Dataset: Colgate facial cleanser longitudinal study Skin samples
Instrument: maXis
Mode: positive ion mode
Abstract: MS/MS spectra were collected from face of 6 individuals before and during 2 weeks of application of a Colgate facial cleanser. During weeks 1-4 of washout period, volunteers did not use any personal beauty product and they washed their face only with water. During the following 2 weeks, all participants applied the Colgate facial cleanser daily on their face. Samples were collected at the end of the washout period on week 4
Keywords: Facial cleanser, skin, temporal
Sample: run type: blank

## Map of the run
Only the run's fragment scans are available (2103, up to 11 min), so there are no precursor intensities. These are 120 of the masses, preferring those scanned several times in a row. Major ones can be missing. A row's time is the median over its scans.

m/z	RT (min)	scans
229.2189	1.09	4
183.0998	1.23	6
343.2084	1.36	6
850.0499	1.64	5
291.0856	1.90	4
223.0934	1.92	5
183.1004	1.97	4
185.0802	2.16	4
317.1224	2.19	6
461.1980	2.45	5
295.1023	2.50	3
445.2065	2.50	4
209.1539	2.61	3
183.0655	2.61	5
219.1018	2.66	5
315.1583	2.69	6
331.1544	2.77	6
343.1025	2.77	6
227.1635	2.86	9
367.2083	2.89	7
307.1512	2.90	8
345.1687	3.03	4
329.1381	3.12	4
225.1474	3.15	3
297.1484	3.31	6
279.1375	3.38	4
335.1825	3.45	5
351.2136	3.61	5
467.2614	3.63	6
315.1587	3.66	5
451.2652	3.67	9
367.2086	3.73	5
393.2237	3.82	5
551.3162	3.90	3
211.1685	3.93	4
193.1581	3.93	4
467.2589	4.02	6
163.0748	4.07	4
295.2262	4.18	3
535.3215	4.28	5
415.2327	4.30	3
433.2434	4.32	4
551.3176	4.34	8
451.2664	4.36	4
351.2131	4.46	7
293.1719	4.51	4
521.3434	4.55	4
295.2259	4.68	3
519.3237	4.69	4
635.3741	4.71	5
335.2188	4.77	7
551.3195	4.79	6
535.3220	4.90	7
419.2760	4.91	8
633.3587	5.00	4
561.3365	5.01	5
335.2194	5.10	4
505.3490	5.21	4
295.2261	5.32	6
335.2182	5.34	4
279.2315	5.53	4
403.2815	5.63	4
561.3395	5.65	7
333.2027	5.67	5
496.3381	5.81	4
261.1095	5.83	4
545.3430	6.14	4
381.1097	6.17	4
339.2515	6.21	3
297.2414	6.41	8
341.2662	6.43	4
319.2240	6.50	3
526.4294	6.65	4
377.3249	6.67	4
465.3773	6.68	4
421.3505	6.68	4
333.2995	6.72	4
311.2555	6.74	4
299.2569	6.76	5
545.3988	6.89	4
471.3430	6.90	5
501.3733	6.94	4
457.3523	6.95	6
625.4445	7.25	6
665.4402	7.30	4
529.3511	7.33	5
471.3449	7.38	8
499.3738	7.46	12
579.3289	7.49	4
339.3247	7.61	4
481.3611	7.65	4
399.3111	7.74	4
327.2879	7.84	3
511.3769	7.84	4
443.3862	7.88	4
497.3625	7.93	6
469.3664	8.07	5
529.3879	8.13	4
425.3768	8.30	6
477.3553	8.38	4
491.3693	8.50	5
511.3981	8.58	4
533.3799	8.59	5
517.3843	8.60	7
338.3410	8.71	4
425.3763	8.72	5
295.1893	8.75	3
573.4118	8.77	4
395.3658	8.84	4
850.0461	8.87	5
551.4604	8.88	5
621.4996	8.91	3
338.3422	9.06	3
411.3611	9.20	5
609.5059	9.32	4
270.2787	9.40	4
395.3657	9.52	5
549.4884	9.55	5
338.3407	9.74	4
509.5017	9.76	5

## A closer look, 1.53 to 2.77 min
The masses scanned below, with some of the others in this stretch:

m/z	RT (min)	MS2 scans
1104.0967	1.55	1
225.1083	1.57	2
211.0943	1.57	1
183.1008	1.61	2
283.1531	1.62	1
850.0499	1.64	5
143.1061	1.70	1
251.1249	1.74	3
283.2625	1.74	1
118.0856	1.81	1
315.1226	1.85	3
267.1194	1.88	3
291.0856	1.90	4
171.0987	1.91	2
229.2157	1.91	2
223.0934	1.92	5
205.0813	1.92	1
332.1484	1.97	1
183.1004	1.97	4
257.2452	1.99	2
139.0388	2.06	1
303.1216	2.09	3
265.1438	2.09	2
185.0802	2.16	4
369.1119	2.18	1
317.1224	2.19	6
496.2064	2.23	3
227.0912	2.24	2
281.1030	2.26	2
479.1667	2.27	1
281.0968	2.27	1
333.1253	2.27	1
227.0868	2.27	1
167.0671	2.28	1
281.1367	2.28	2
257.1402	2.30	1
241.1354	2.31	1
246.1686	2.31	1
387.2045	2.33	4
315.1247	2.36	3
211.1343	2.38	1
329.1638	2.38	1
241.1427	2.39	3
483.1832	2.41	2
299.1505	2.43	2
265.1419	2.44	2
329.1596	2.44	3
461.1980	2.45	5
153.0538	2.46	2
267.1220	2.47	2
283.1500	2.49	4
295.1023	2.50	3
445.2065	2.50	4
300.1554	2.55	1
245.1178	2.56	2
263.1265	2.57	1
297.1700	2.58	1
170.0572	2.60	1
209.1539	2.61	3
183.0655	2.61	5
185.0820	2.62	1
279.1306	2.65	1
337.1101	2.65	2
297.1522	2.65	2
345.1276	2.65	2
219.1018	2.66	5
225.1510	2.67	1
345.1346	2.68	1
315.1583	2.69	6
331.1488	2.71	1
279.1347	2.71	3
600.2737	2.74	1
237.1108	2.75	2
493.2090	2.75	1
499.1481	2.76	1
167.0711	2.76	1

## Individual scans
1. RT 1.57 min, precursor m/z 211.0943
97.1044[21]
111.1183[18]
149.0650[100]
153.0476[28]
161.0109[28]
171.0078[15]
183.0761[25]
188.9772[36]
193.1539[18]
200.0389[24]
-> Best ion formula, uncertain: C11H15O4+. A better scan would help confirm this. Much of the strong signal is not assigned to this ion.

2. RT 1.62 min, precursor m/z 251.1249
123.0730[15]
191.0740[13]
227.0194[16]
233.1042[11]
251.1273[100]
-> Best ion formula, uncertain: C12H20NaO4+. A better scan would help confirm this.

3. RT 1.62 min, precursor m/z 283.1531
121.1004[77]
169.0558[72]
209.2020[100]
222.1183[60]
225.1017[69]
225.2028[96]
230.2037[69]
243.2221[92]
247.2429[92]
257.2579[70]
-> Losses from the precursor: C6H10O5 to 121.1004. No formula scored well. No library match.

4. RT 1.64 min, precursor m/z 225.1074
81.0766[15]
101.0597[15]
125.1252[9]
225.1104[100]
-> Best ion formula, uncertain: C10H18NaO4+. A better scan would help confirm this.

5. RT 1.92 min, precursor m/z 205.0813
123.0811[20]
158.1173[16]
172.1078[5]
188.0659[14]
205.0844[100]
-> Best ion formula, uncertain: C10H14NaO3+. A better scan would help confirm this.

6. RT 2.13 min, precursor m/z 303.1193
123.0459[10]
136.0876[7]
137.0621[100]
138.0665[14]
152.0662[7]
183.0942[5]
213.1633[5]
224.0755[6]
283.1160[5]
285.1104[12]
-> Best ion formula, uncertain: C15H20NaO5+. Much of the strong signal is not assigned to this ion.

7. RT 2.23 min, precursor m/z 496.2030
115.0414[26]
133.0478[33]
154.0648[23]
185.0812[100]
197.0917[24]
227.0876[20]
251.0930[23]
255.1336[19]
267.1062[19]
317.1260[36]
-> The ion is C20H34NO13+. A better scan would help confirm this.
Annotated peaks: 154.0648 C11H8N+; 185.0812 C9H13O4+; 267.1062 C10H19O8+

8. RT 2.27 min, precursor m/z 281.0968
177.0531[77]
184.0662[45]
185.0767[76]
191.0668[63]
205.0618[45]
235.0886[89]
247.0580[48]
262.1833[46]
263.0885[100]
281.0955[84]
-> No formula scored well. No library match.

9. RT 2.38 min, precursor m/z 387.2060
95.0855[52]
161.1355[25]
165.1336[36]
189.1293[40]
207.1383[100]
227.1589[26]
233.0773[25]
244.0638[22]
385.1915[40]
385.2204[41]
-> Fragments with one fitting formula: 95.0855 C7H11+. No formula scored well. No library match.

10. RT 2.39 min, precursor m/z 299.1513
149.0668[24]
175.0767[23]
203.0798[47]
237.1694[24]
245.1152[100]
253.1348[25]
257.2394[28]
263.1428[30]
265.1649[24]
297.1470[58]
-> Losses from the precursor: H2S to 265.1649. No formula scored well. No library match.

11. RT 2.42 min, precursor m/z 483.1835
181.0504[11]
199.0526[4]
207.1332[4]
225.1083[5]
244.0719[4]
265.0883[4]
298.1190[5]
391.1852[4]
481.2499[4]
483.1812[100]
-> The ion is C21H32NaO11+. Another ion of the same compound would help confirm this.
Annotated peaks: 181.0504 C9H9O4+; 225.1083 C10H18NaO4+; 265.0883 C8H18NaO8+; 483.1812 C21H32NaO11+ (precursor)

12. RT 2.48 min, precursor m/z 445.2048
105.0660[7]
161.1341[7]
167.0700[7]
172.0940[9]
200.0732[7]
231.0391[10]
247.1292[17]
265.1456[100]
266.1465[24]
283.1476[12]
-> Likely formula C21H32O10 ([M+H]+, ion C21H33O10+).

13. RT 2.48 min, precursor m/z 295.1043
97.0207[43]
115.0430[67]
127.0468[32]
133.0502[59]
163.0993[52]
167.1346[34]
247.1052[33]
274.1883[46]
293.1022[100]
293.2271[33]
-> Losses from the precursor: C6H10O5 to 133.0502, C6H12O6 to 115.0430. No formula scored well. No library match.

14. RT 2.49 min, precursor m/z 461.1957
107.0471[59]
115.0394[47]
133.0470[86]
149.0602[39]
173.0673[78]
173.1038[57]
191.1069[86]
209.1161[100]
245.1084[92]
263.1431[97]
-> Fragments with one fitting formula: 115.0394 C5H7O3+. No formula scored well. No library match.

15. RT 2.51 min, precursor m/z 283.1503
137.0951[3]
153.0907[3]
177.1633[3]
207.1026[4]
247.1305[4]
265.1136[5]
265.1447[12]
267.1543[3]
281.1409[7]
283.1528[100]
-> Losses from the precursor: 2 H2O to 247.1305. No formula scored well. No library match.

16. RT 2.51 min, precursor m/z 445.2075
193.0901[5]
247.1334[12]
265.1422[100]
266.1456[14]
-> Likely formula C21H32O10 ([M+H]+, ion C21H33O10+). A better scan would help confirm this.
Candidates for C21H32O10 [M+H]+, with the chance of each: dihydrophaseic acid 4-O-glucoside, CC(C=CC1(O)C2(C)COC1(C)CC(OC1OC(CO)C(O)C(O)C1O)C2)=CC(=O)O (0.38); other (0.62)
Annotated peaks: 247.1334 C15H19O3+; 265.1422 C15H21O4+

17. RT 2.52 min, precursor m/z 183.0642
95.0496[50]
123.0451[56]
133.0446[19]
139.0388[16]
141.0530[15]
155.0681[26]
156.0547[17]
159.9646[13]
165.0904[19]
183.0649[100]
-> Tentatively Syringaldehyde, COc1cc(C=O)cc(OC)c1O or a related isomer (C9H10O4, [M+H]+).

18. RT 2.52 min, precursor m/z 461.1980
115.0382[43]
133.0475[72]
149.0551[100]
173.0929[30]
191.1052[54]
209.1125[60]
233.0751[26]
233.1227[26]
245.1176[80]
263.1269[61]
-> The ion is C21H33O11+. A better scan would help confirm this. Much of the strong signal is not assigned to this ion.

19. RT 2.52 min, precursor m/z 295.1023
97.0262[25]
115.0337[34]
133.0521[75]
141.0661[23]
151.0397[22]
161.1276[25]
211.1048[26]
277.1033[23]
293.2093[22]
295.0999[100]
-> Best ion formula, uncertain: C11H19O9+. A better scan would help confirm this. Much of the strong signal is not assigned to this ion.

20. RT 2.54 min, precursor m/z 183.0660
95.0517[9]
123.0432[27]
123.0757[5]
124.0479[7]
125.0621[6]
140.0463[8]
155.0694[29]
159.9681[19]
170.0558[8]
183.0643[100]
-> [M+H]+ of C9H10O4; best candidate, uncertain: Syringaldehyde, COc1cc(C=O)cc(OC)c1O. Class: Phenols.
Candidates for C9H10O4 [M+H]+, with the chance of each: Syringaldehyde, COc1cc(C=O)cc(OC)c1O (0.68); other (0.32)
Annotated peaks: 123.0432 C7H7O2+; 155.0694 C8H11O3+; 183.0643 C9H11O4+ (precursor)

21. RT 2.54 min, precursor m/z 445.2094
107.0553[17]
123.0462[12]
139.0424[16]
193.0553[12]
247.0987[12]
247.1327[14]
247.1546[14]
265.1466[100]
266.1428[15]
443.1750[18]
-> The ion is C21H33O10+. A better scan would help confirm this. Much of the strong signal is not assigned to this ion.

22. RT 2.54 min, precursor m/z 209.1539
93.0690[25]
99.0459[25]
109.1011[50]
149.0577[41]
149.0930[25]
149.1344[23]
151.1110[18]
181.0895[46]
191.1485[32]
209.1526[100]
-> Likely formula C13H20O2 ([M+H]+, ion C13H21O2+).

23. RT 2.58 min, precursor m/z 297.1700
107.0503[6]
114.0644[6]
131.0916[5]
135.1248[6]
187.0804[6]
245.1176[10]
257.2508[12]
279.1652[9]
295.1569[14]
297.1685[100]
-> Fragments with one fitting formula: 107.0503 C7H7O+. No formula scored well. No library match.

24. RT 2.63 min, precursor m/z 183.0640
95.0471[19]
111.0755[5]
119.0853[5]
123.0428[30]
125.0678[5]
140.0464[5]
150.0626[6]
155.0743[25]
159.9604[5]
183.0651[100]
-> Tentatively Syringaldehyde, COc1cc(C=O)cc(OC)c1O or a related isomer (C9H10O4, [M+H]+).

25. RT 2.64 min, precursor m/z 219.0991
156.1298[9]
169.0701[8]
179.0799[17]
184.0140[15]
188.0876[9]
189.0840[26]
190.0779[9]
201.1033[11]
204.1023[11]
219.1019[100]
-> The ion is C13H15O3+. A better scan would help confirm this.

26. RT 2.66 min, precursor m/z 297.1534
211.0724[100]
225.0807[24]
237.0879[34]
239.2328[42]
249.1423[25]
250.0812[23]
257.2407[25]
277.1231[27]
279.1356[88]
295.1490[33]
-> No formula scored well. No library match.

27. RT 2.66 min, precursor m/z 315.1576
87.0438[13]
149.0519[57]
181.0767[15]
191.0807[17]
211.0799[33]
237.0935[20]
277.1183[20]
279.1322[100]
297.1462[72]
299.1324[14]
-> Best ion formula, uncertain: C19H23O4+. Much of the strong signal is not assigned to this ion.

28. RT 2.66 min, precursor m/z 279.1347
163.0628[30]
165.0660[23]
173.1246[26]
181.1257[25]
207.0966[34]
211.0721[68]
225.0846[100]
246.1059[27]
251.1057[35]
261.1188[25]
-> Losses from the precursor: C5H8 to 211.0721. No formula scored well. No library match.

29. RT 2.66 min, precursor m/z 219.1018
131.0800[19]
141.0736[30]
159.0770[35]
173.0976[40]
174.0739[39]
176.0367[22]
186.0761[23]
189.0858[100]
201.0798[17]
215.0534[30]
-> Losses from the precursor: CH2O2 to 173.0976. No formula scored well. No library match.

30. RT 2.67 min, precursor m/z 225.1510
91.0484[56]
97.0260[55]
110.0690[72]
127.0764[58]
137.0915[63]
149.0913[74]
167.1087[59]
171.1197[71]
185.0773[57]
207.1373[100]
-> Losses from the precursor: 3 H2O to 171.1197. Fragments with one fitting formula: 127.0764 C7H11O2+. No formula scored well. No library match.

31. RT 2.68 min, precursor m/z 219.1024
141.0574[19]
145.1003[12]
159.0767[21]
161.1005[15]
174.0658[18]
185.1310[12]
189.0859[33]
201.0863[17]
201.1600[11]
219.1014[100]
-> The ion is C13H15O3+. A better scan would help confirm this. Much of the strong signal is not assigned to this ion.

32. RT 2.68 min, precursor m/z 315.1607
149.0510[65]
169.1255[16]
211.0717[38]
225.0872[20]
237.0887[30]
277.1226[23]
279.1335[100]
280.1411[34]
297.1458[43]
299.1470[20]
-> The ion is C19H23O4+. A better scan would help confirm this. Much of the strong signal is not assigned to this ion.

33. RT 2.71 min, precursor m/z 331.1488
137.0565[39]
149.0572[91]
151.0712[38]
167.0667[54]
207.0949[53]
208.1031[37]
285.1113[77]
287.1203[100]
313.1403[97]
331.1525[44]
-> Losses from the precursor: H2O to 313.1403. No formula scored well. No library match.

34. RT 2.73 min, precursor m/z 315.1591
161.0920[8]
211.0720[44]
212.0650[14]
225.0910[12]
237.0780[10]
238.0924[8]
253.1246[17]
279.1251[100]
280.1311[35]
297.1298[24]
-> Best ion formula, uncertain: C19H23O4+. A better scan would help confirm this. Much of the strong signal is not assigned to this ion.

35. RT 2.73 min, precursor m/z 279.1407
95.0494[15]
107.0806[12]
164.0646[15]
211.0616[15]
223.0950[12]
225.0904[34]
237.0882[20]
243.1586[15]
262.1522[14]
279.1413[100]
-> Fragments with one fitting formula: 107.0806 C3H11N2O2+. No formula scored well. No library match.

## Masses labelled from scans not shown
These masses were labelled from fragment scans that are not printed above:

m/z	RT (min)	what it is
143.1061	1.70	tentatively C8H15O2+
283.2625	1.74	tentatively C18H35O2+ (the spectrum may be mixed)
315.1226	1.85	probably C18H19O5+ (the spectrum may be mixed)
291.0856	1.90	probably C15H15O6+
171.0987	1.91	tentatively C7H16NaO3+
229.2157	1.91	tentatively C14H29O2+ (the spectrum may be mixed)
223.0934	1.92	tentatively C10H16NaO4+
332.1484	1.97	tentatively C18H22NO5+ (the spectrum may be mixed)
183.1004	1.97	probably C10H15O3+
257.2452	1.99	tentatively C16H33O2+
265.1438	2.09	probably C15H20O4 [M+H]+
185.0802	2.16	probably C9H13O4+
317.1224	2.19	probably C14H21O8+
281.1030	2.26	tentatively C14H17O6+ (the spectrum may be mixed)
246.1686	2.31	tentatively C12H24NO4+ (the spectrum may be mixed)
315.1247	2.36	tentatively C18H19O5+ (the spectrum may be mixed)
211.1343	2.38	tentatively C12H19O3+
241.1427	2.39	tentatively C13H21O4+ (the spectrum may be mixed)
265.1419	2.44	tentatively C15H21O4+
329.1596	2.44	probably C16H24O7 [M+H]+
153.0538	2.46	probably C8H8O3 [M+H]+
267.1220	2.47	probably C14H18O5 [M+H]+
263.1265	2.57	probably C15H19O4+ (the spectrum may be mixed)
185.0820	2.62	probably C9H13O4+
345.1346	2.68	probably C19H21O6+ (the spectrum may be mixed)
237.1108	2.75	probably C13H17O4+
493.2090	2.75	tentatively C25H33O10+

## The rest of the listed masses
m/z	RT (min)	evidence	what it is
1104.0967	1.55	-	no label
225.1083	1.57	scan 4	tentatively C10H18NaO4+
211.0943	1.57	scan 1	tentatively C11H15O4+ (the spectrum may be mixed)
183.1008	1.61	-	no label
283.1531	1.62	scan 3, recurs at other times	no label (perhaps background, or a peak's tail)
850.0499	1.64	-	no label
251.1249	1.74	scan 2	tentatively C12H20NaO4+
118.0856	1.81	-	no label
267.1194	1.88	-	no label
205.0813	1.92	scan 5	tentatively C10H14NaO3+
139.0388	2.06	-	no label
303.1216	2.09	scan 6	tentatively C15H20NaO5+ (the spectrum may be mixed)
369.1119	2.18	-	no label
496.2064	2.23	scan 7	probably C20H34NO13+
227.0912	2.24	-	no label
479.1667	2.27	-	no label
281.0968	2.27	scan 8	no label
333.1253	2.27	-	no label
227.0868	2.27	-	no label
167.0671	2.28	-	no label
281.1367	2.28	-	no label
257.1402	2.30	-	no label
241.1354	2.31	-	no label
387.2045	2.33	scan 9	no label
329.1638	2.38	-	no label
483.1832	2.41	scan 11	probably C21H32NaO11+
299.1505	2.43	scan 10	no label
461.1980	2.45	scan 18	probably C21H33O11+ (the spectrum may be mixed)
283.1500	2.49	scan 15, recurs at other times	no label (perhaps background, or a peak's tail)
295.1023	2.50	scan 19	tentatively C11H19O9+ (the spectrum may be mixed)
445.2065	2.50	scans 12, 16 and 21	probably C21H32O10 [M+H]+
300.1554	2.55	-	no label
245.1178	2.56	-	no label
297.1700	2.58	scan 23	no label
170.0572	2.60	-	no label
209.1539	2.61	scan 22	probably C13H20O2 [M+H]+
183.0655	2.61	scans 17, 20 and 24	tentatively Syringaldehyde or an isomer, C9H10O4 [M+H]+
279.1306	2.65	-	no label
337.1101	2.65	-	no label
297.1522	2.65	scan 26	no label
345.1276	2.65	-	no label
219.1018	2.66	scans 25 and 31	probably C13H15O3+
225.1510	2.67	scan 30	no label
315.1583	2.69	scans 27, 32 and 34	tentatively C19H23O4+ (the spectrum may be mixed)
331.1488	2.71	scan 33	no label
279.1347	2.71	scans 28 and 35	no label
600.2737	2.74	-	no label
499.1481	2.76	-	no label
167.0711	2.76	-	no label